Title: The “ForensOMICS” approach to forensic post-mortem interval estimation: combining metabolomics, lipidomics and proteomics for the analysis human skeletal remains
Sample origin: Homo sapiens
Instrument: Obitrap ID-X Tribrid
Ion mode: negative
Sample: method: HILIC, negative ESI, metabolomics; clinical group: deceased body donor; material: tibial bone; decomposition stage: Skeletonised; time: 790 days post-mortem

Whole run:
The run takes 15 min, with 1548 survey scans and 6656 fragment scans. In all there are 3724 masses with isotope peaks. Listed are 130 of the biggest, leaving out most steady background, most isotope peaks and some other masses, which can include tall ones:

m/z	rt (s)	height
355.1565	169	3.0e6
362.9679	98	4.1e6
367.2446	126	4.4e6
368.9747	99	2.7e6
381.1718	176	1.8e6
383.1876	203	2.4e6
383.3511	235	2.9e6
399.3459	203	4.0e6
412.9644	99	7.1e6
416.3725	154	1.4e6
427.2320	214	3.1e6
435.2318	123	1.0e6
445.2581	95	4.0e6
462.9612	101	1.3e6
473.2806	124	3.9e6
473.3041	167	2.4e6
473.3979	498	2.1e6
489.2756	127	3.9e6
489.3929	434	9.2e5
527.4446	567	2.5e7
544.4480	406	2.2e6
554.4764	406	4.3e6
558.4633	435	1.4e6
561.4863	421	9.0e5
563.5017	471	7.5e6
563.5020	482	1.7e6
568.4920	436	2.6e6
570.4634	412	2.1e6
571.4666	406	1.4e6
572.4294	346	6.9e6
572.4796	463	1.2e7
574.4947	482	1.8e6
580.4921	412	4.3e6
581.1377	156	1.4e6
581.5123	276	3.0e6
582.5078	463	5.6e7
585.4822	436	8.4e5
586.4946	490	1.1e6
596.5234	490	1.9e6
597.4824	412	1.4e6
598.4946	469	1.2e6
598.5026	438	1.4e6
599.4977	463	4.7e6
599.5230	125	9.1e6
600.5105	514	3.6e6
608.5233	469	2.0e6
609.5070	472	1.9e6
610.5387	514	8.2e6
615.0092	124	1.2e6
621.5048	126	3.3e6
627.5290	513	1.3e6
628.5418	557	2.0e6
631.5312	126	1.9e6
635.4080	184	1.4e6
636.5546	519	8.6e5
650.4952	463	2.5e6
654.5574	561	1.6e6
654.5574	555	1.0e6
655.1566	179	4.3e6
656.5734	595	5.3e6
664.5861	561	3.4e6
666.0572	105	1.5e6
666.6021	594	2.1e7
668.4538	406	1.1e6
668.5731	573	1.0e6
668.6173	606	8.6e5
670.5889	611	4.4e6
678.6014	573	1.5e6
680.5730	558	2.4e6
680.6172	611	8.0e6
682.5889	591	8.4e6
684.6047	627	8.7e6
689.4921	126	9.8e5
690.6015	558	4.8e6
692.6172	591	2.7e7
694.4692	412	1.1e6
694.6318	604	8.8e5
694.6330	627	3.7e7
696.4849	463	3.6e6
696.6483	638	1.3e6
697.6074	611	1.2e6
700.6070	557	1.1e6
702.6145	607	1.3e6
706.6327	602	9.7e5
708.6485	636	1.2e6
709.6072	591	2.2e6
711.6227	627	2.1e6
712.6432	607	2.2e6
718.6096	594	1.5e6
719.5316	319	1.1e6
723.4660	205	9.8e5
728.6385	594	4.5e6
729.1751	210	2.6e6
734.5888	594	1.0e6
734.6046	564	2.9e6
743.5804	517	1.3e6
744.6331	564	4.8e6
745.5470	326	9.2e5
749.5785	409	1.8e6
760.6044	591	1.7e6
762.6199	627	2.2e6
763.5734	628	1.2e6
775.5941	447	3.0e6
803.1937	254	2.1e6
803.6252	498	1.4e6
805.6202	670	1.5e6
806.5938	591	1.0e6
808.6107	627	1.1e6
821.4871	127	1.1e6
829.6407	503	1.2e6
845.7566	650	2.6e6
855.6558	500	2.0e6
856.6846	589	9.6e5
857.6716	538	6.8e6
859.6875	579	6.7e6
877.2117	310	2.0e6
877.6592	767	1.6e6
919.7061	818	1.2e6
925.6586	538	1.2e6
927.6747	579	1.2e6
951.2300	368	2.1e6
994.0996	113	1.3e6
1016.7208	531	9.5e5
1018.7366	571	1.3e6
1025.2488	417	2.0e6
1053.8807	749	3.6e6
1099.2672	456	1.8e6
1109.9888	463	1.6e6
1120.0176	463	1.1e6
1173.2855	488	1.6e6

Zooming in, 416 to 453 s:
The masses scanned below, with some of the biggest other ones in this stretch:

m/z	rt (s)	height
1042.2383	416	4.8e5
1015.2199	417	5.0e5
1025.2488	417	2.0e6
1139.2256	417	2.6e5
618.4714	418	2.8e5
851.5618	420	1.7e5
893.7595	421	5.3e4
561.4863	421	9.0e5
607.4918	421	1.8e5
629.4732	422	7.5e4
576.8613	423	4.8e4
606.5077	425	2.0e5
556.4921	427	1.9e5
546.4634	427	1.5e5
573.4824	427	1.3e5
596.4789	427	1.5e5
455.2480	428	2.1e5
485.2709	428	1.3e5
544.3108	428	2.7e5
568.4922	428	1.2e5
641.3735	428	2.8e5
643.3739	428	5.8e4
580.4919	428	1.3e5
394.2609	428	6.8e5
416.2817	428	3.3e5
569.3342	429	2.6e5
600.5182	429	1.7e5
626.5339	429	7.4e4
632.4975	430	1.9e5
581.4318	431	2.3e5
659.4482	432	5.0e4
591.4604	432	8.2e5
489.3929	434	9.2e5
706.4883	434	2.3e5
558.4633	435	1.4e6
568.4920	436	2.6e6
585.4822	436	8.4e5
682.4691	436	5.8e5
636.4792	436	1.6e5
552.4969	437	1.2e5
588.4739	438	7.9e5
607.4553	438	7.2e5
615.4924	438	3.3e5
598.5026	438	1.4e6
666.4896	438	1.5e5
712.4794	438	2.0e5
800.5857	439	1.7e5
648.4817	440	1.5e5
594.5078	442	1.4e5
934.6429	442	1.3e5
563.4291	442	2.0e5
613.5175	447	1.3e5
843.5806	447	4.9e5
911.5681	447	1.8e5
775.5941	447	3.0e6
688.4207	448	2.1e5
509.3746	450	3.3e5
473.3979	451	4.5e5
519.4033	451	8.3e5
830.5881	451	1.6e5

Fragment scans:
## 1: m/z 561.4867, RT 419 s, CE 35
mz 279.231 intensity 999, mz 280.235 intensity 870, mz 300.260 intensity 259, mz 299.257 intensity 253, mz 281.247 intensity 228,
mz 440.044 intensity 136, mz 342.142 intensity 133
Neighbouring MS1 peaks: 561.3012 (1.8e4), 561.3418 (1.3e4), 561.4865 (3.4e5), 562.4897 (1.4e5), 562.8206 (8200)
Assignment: Likely 12-[(9Z,12Z)-octadeca-9,12-dienoyl]oxyoctadecanoic acid, CCCCCC=CCC=CCCCCCCCC(=O)OC(CCCCCC)CCCCCCCCCCC(=O)O or a close isomer (C36H66O4, [M-H]-).
Chance of each structure for C36H66O4 [M-H]-:
0.16 12-[(9Z,12Z)-octadeca-9,12-dienoyl]oxyoctadecanoic acid, CCCCCC=CCC=CCCCCCCCC(=O)OC(CCCCCC)CCCCCCCCCCC(=O)O
0.10 10-[(9Z,12Z)-octadeca-9,12-dienoyl]oxyoctadecanoic acid, CCCCCC=CCC=CCCCCCCCC(=O)OC(CCCCCCCC)CCCCCCCCC(=O)O
0.10 8-[(9Z,12Z)-octadeca-9,12-dienoyl]oxyoctadecanoic acid, CCCCCC=CCC=CCCCCCCCC(=O)OC(CCCCCCCCCC)CCCCCCC(=O)O
0.10 7-[(9Z,12Z)-octadeca-9,12-dienoyl]oxyoctadecanoic acid, CCCCCC=CCC=CCCCCCCCC(=O)OC(CCCCCCCCCCC)CCCCCC(=O)O
0.08 14-[(9Z,12Z)-octadeca-9,12-dienoyl]oxyoctadecanoic acid, CCCCCC=CCC=CCCCCCCCC(=O)OC(CCCC)CCCCCCCCCCCCC(=O)O
0.46 other
Annotated peaks:
279.231: C18H31O2-
281.247: C18H33O2-
299.257: C18H35O3-

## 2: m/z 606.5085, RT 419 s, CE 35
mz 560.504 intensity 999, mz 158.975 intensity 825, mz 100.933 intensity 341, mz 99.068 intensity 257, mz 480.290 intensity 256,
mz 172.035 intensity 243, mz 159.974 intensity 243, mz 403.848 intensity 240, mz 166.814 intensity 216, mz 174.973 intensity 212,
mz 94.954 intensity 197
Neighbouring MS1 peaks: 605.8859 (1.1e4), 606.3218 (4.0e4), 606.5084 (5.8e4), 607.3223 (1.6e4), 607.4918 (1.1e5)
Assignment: Best ion formula, uncertain: C37H68NO5-. Some main peaks are unassigned, so the spectrum may be mixed. The spectrum may be mixed.

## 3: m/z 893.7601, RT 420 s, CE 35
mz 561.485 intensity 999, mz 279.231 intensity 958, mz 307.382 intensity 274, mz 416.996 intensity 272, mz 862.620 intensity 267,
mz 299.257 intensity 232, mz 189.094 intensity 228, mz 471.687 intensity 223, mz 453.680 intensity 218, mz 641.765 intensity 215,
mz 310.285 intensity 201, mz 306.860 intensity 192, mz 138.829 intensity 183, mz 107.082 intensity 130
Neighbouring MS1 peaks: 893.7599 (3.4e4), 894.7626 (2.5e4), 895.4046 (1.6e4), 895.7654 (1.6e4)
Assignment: Best ion formula, uncertain: C58H101O6-.
Annotated peaks:
279.231: C18H31O2-
299.257: C18H35O3-
561.485: C36H65O4-

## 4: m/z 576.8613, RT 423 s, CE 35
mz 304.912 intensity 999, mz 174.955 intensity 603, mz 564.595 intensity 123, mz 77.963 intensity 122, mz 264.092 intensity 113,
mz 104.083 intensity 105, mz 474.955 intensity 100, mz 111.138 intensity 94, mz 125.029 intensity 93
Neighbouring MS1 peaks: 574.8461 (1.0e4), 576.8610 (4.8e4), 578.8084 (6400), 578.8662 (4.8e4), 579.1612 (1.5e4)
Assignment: Reads as inorganic or metal-containing ion.

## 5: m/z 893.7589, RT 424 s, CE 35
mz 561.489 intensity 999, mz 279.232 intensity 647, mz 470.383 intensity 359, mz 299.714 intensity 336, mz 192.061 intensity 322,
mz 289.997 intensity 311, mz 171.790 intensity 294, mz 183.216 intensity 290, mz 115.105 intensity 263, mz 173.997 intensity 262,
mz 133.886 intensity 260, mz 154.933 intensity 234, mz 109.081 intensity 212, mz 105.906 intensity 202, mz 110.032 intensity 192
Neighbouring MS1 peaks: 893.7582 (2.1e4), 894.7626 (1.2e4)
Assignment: Best ion formula, uncertain: C58H101O6-. This scan alone may not settle the call. Some main peaks are unassigned, so the spectrum may be mixed.

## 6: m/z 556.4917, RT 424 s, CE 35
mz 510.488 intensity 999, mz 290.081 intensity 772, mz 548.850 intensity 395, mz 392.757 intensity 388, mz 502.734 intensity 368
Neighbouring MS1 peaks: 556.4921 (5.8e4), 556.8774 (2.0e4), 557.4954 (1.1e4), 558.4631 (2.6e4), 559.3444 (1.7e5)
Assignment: Best ion formula, uncertain: C33H66NO5-.

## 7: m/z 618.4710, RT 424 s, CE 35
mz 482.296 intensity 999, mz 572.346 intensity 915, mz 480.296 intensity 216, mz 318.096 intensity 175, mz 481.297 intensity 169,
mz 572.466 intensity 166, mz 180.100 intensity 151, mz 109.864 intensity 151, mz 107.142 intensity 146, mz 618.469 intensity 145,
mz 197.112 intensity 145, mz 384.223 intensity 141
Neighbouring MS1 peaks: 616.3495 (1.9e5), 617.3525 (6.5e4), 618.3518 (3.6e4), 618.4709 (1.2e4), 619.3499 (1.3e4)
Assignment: Ion formula C37H64NO6-; adduct and structure open. This scan alone may not settle the call. Some main peaks are unassigned, so the spectrum may be mixed. The spectrum may be mixed.

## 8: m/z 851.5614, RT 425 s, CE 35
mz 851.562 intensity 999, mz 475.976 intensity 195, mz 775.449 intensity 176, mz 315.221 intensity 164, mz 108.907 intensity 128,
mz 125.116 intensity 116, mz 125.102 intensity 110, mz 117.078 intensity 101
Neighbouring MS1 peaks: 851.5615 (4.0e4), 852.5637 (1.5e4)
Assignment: Ion formula C44H84O13P-; adduct and structure open. This scan alone may not settle the call.

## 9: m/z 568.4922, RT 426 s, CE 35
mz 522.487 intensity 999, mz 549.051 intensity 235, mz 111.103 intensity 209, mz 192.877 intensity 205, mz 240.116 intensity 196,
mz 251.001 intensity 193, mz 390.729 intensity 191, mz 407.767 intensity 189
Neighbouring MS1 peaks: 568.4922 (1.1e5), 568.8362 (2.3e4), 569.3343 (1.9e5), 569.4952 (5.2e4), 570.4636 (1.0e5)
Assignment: Best ion formula, uncertain: C34H66NO5-. Some main peaks are unassigned, so the spectrum may be mixed.

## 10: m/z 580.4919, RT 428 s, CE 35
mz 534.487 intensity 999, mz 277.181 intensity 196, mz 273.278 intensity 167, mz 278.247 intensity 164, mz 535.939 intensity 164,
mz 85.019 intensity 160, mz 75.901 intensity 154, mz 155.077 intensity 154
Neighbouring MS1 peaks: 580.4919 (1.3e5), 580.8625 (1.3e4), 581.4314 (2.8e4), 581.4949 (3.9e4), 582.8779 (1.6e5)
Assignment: Best ion formula, uncertain: C35H66NO5-.
Annotated peaks:
273.278: C17H37O2-
277.181: C17H25O3-
278.247: C18H32NO-
534.487: C34H64NO3- loss of CH2O2

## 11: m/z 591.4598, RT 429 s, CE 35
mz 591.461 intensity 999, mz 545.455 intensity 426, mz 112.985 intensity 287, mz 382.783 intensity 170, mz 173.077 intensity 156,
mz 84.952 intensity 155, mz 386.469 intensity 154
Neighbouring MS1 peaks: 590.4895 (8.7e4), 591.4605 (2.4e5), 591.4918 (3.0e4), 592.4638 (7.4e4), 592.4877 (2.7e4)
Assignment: Ion formula C36H63O6-; adduct and structure open. This scan alone may not settle the call.

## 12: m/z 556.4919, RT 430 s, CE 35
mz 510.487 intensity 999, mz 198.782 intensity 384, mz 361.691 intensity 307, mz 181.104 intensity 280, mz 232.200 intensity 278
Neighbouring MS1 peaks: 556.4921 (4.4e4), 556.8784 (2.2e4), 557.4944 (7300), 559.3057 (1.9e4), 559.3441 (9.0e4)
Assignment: Best ion formula, uncertain: C33H66NO5-.

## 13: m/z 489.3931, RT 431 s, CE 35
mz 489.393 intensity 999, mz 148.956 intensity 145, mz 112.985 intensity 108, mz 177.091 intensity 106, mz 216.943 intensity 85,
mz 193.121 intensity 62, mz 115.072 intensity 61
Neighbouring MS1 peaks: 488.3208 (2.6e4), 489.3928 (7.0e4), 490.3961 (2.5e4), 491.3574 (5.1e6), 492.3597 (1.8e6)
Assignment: Best ion formula, uncertain: C31H53O4-. This scan alone may not settle the call.

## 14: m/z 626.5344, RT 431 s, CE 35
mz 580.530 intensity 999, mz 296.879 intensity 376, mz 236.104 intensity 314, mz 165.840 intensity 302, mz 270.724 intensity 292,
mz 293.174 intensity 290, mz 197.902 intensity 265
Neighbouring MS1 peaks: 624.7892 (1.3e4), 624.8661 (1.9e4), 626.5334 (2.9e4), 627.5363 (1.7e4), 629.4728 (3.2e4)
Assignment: Best ion formula, uncertain: C37H72NO6-.
Annotated peaks:
293.174: C17H25O4-
580.530: C36H70NO4- loss of CH2O2

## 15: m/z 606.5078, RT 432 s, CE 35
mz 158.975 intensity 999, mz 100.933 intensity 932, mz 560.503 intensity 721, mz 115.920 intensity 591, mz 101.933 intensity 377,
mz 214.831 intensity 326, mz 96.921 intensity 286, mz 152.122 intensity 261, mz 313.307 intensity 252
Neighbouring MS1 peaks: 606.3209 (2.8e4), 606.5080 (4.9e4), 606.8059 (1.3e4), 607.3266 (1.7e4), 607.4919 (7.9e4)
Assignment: Best ion formula, uncertain: C37H68NO5-. Some main peaks are unassigned, so the spectrum may be mixed.

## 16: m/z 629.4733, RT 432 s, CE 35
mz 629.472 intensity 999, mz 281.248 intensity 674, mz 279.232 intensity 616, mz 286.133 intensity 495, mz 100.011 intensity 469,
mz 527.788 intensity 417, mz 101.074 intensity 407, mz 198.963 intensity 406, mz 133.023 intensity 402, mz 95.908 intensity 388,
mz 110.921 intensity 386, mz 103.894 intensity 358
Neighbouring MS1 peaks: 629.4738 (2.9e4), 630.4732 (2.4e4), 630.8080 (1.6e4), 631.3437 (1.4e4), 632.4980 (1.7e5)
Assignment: This mass peaks at the same time as that of scan 1, and together they fit one molecule, C36H66O4, as [M-H]- there and [M-H+HCOONa]- here. So this ion is probably C37H66NaO6-.

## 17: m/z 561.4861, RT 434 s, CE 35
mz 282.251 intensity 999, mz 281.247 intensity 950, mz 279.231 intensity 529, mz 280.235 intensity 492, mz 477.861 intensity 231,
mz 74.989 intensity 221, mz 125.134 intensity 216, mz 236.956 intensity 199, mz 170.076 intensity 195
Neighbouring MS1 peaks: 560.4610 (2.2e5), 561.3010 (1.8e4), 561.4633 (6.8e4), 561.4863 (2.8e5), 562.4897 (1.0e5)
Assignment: Ion formula C36H65O4-; adduct and structure open. Some main peaks are unassigned, so the spectrum may be mixed.

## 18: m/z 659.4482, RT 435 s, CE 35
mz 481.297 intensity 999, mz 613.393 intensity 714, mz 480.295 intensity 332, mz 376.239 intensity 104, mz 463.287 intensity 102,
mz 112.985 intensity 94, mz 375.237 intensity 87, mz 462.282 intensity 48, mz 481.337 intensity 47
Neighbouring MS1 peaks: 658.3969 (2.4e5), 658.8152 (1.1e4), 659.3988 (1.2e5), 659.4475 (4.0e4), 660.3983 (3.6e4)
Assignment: Appears at about the same time as scan 11, and together they fit one molecule, C35H62O4, as [M+HCOO]- there and [M+HCOO+HCOONa]- here. So this ion is probably C37H64NaO8-.

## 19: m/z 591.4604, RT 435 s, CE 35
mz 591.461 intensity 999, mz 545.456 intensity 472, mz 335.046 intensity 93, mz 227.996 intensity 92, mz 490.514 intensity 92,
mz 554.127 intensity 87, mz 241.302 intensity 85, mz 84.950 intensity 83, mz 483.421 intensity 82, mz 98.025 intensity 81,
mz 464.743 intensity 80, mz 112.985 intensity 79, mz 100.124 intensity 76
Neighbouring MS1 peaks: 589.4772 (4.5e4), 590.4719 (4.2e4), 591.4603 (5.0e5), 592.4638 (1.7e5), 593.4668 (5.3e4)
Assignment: Ion formula C36H63O6-; adduct and structure open. This scan alone may not settle the call.

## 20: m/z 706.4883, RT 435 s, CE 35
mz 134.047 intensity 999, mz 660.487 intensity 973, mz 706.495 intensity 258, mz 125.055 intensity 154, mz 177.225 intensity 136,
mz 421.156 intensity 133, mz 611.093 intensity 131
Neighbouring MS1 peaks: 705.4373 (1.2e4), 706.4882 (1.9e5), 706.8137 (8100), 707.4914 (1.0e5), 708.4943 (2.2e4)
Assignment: Best ion formula, uncertain: C41H64N5O5-.
Chance of each structure for C40H63N5O3 [M+HCOO]-:
0.43 adenosylhopane, CC(CCC1OC(n2cnc3c(N)ncnc32)C(O)C1O)C1CCC2(C)C1CCC1(C)C2CCC2C3(C)CCCC(C)(C)C3CCC21C
0.57 other
Annotated peaks:
125.055: C2H9N2O4-
134.047: C5H4N5-
660.487: C40H62N5O3- loss of CH2O2
706.495: C41H64N5O5- precursor

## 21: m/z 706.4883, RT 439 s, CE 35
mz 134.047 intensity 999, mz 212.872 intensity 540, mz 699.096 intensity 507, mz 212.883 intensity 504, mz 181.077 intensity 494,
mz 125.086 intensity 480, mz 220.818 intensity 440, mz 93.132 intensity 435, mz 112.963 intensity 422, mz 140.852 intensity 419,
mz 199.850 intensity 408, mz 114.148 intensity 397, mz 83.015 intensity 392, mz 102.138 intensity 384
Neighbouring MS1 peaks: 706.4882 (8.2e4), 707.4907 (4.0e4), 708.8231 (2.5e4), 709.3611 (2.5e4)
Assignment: Best ion formula, uncertain: C41H64N5O5-. This scan alone may not settle the call. Some main peaks are unassigned, so the spectrum may be mixed.

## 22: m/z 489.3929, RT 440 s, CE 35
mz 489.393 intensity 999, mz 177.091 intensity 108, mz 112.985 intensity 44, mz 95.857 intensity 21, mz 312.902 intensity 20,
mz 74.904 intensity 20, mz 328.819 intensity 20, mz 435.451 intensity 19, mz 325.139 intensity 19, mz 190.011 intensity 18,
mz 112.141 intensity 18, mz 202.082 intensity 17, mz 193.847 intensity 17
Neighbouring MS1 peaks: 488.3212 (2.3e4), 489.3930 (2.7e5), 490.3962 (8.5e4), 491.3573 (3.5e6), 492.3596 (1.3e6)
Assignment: Ion formula C31H53O4-; adduct and structure open. This scan alone may not settle the call.

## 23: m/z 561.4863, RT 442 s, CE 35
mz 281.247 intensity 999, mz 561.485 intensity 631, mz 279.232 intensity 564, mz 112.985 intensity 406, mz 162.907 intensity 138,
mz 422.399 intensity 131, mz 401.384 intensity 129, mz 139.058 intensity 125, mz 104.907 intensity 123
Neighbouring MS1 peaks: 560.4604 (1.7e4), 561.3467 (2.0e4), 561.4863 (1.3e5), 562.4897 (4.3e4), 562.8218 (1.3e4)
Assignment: Best ion formula, uncertain: C36H65O4-. This scan alone may not settle the call.
Annotated peaks:
279.232: C18H31O2-
281.247: C18H33O2-
561.485: C36H65O4- precursor

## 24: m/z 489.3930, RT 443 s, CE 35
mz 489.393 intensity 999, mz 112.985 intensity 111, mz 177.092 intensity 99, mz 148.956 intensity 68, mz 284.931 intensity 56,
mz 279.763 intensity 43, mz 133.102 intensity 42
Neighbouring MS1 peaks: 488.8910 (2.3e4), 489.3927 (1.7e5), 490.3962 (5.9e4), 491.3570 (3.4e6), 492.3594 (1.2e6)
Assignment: Ion formula C31H53O4-; adduct and structure open. This scan alone may not settle the call.

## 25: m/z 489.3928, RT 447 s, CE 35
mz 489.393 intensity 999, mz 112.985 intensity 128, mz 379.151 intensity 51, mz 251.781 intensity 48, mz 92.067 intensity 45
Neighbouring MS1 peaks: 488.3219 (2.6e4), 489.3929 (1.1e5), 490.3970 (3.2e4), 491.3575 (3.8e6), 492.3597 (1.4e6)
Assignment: Ion formula C31H53O4-; adduct and structure open. This scan alone may not settle the call.

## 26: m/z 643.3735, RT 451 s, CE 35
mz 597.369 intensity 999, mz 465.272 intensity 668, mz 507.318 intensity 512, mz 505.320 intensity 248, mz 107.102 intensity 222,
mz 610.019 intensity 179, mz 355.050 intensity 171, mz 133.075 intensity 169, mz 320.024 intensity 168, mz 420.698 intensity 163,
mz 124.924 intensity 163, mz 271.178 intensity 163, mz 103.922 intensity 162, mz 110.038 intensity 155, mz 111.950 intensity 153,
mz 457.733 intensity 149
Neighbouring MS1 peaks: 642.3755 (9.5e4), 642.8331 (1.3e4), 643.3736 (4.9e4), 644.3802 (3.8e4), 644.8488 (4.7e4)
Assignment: Neutral losses: CH2O2 to 597.369. Candidate ion formulas, none certain: C39H51N2O6-, score 0.19. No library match.

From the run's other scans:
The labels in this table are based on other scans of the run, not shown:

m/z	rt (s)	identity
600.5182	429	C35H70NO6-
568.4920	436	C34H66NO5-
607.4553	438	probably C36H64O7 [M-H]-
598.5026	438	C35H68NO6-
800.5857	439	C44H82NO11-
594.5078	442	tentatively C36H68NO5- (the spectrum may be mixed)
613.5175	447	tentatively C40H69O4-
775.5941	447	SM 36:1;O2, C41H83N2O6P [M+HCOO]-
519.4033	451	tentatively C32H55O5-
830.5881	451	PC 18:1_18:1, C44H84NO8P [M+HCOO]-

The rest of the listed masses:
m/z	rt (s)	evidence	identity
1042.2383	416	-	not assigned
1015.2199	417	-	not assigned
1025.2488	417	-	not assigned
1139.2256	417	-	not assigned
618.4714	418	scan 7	probably C37H64NO6- (the spectrum may be mixed)
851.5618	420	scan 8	probably C44H84O13P-
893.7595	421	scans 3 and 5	tentatively C58H101O6-
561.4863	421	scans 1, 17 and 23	likely 12-[(9Z,12Z)-octadeca-9,12-dienoyl]oxyoctadecanoic acid or an isomer, C36H66O4 [M-H]-
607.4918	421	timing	probably [M+HCOO]- of the molecule that gives 561.4863 (C36H66O4)
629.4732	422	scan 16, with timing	probably [M-H+HCOONa]- of the molecule that gives 561.4863 (C36H66O4)
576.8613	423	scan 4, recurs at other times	probably an inorganic or metal-containing ion (perhaps background, or a peak's tail)
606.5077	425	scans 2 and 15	tentatively C37H68NO5- (the spectrum may be mixed)
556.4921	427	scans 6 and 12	tentatively C33H66NO5-, which with 546.4634 and 573.4824 fits [M+HCOO]- of C32H65NO3
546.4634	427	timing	probably [M+Cl]- of the molecule that gives 556.4921 (tentatively C32H65NO3)
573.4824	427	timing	probably [M+NO3]- of the molecule that gives 556.4921 (tentatively C32H65NO3)
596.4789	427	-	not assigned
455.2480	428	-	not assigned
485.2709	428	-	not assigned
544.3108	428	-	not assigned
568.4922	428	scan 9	tentatively C34H66NO5- (the spectrum may be mixed)
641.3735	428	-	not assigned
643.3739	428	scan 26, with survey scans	probably an isotope peak of 641.3735
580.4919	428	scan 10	tentatively C35H66NO5-
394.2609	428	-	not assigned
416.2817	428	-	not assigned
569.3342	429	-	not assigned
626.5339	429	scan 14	tentatively C37H72NO6-
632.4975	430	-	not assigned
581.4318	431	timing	probably [M+Cl]- of the molecule that gives 591.4604 (C35H62O4)
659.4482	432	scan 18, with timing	probably [M+HCOO+HCOONa]- of the molecule that gives 591.4604 (C35H62O4)
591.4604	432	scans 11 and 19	probably C36H63O6-, which with 581.4318 and 659.4482 fits [M+HCOO]- of C35H62O4
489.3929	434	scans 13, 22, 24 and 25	tentatively C31H53O4-
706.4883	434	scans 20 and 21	tentatively C41H64N5O5-
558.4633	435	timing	probably [M+Cl]- of the molecule that gives 568.4920 (C33H65NO3)
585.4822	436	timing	probably [M+NO3]- of the molecule that gives 568.4920 (C33H65NO3)
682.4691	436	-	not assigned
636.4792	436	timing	probably [M+HCOO+HCOONa]- of the molecule that gives 568.4920 (C33H65NO3)
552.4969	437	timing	probably [M-H]- of the molecule that gives 598.5026 (C34H67NO4)
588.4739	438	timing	probably [M+Cl]- of the molecule that gives 598.5026 (C34H67NO4)
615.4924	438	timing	probably [M+NO3]- of the molecule that gives 598.5026 (C34H67NO4)
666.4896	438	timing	probably [M+HCOO+HCOONa]- of the molecule that gives 598.5026 (C34H67NO4)
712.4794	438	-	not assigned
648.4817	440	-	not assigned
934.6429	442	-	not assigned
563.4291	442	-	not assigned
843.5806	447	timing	probably [M+HCOO+HCOONa]- of the molecule that gives 775.5941 (SM 36:1;O2)
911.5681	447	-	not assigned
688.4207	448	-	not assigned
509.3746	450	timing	probably [M+Cl]- of the molecule that gives 519.4033 (tentatively C31H54O3)
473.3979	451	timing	probably [M-H]- of the molecule that gives 519.4033 (tentatively C31H54O3)

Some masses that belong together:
- At 421 s, 3 masses probably come from one molecule, likely 12-[(9Z,12Z)-octadeca-9,12-dienoyl]oxyoctadecanoic acid or an isomer (C36H66O4): 561.4863 [M-H]-, 607.4918 [M+HCOO]- and 629.4732 [M-H+HCOONa]-.
- At 427 s, 3 masses probably come from one molecule, C32H65NO3: 556.4921 [M+HCOO]-, 546.4634 [M+Cl]- and 573.4824 [M+NO3]-.
- At 432 s, 3 masses probably come from one molecule, C35H62O4: 591.4604 [M+HCOO]-, 581.4318 [M+Cl]- and 659.4482 [M+HCOO+HCOONa]-.
- At 436 s, 4 masses probably come from one molecule, C33H65NO3: 568.4920 [M+HCOO]-, 558.4633 [M+Cl]-, 585.4822 [M+NO3]- and 636.4792 [M+HCOO+HCOONa]-.
- At 438 s, 5 masses probably come from one molecule, C34H67NO4: 598.5026 [M+HCOO]-, 552.4969 [M-H]-, 588.4739 [M+Cl]-, 615.4924 [M+NO3]- and 666.4896 [M+HCOO+HCOONa]-.
- At 447 s, 2 masses probably come from one molecule, SM 36:1;O2 (C41H83N2O6P): 775.5941 [M+HCOO]- and 843.5806 [M+HCOO+HCOONa]-.
- At 451 s, 3 masses probably come from one molecule, C31H54O3: 519.4033 [M+HCOO]-, 473.3979 [M-H]- and 509.3746 [M+Cl]-.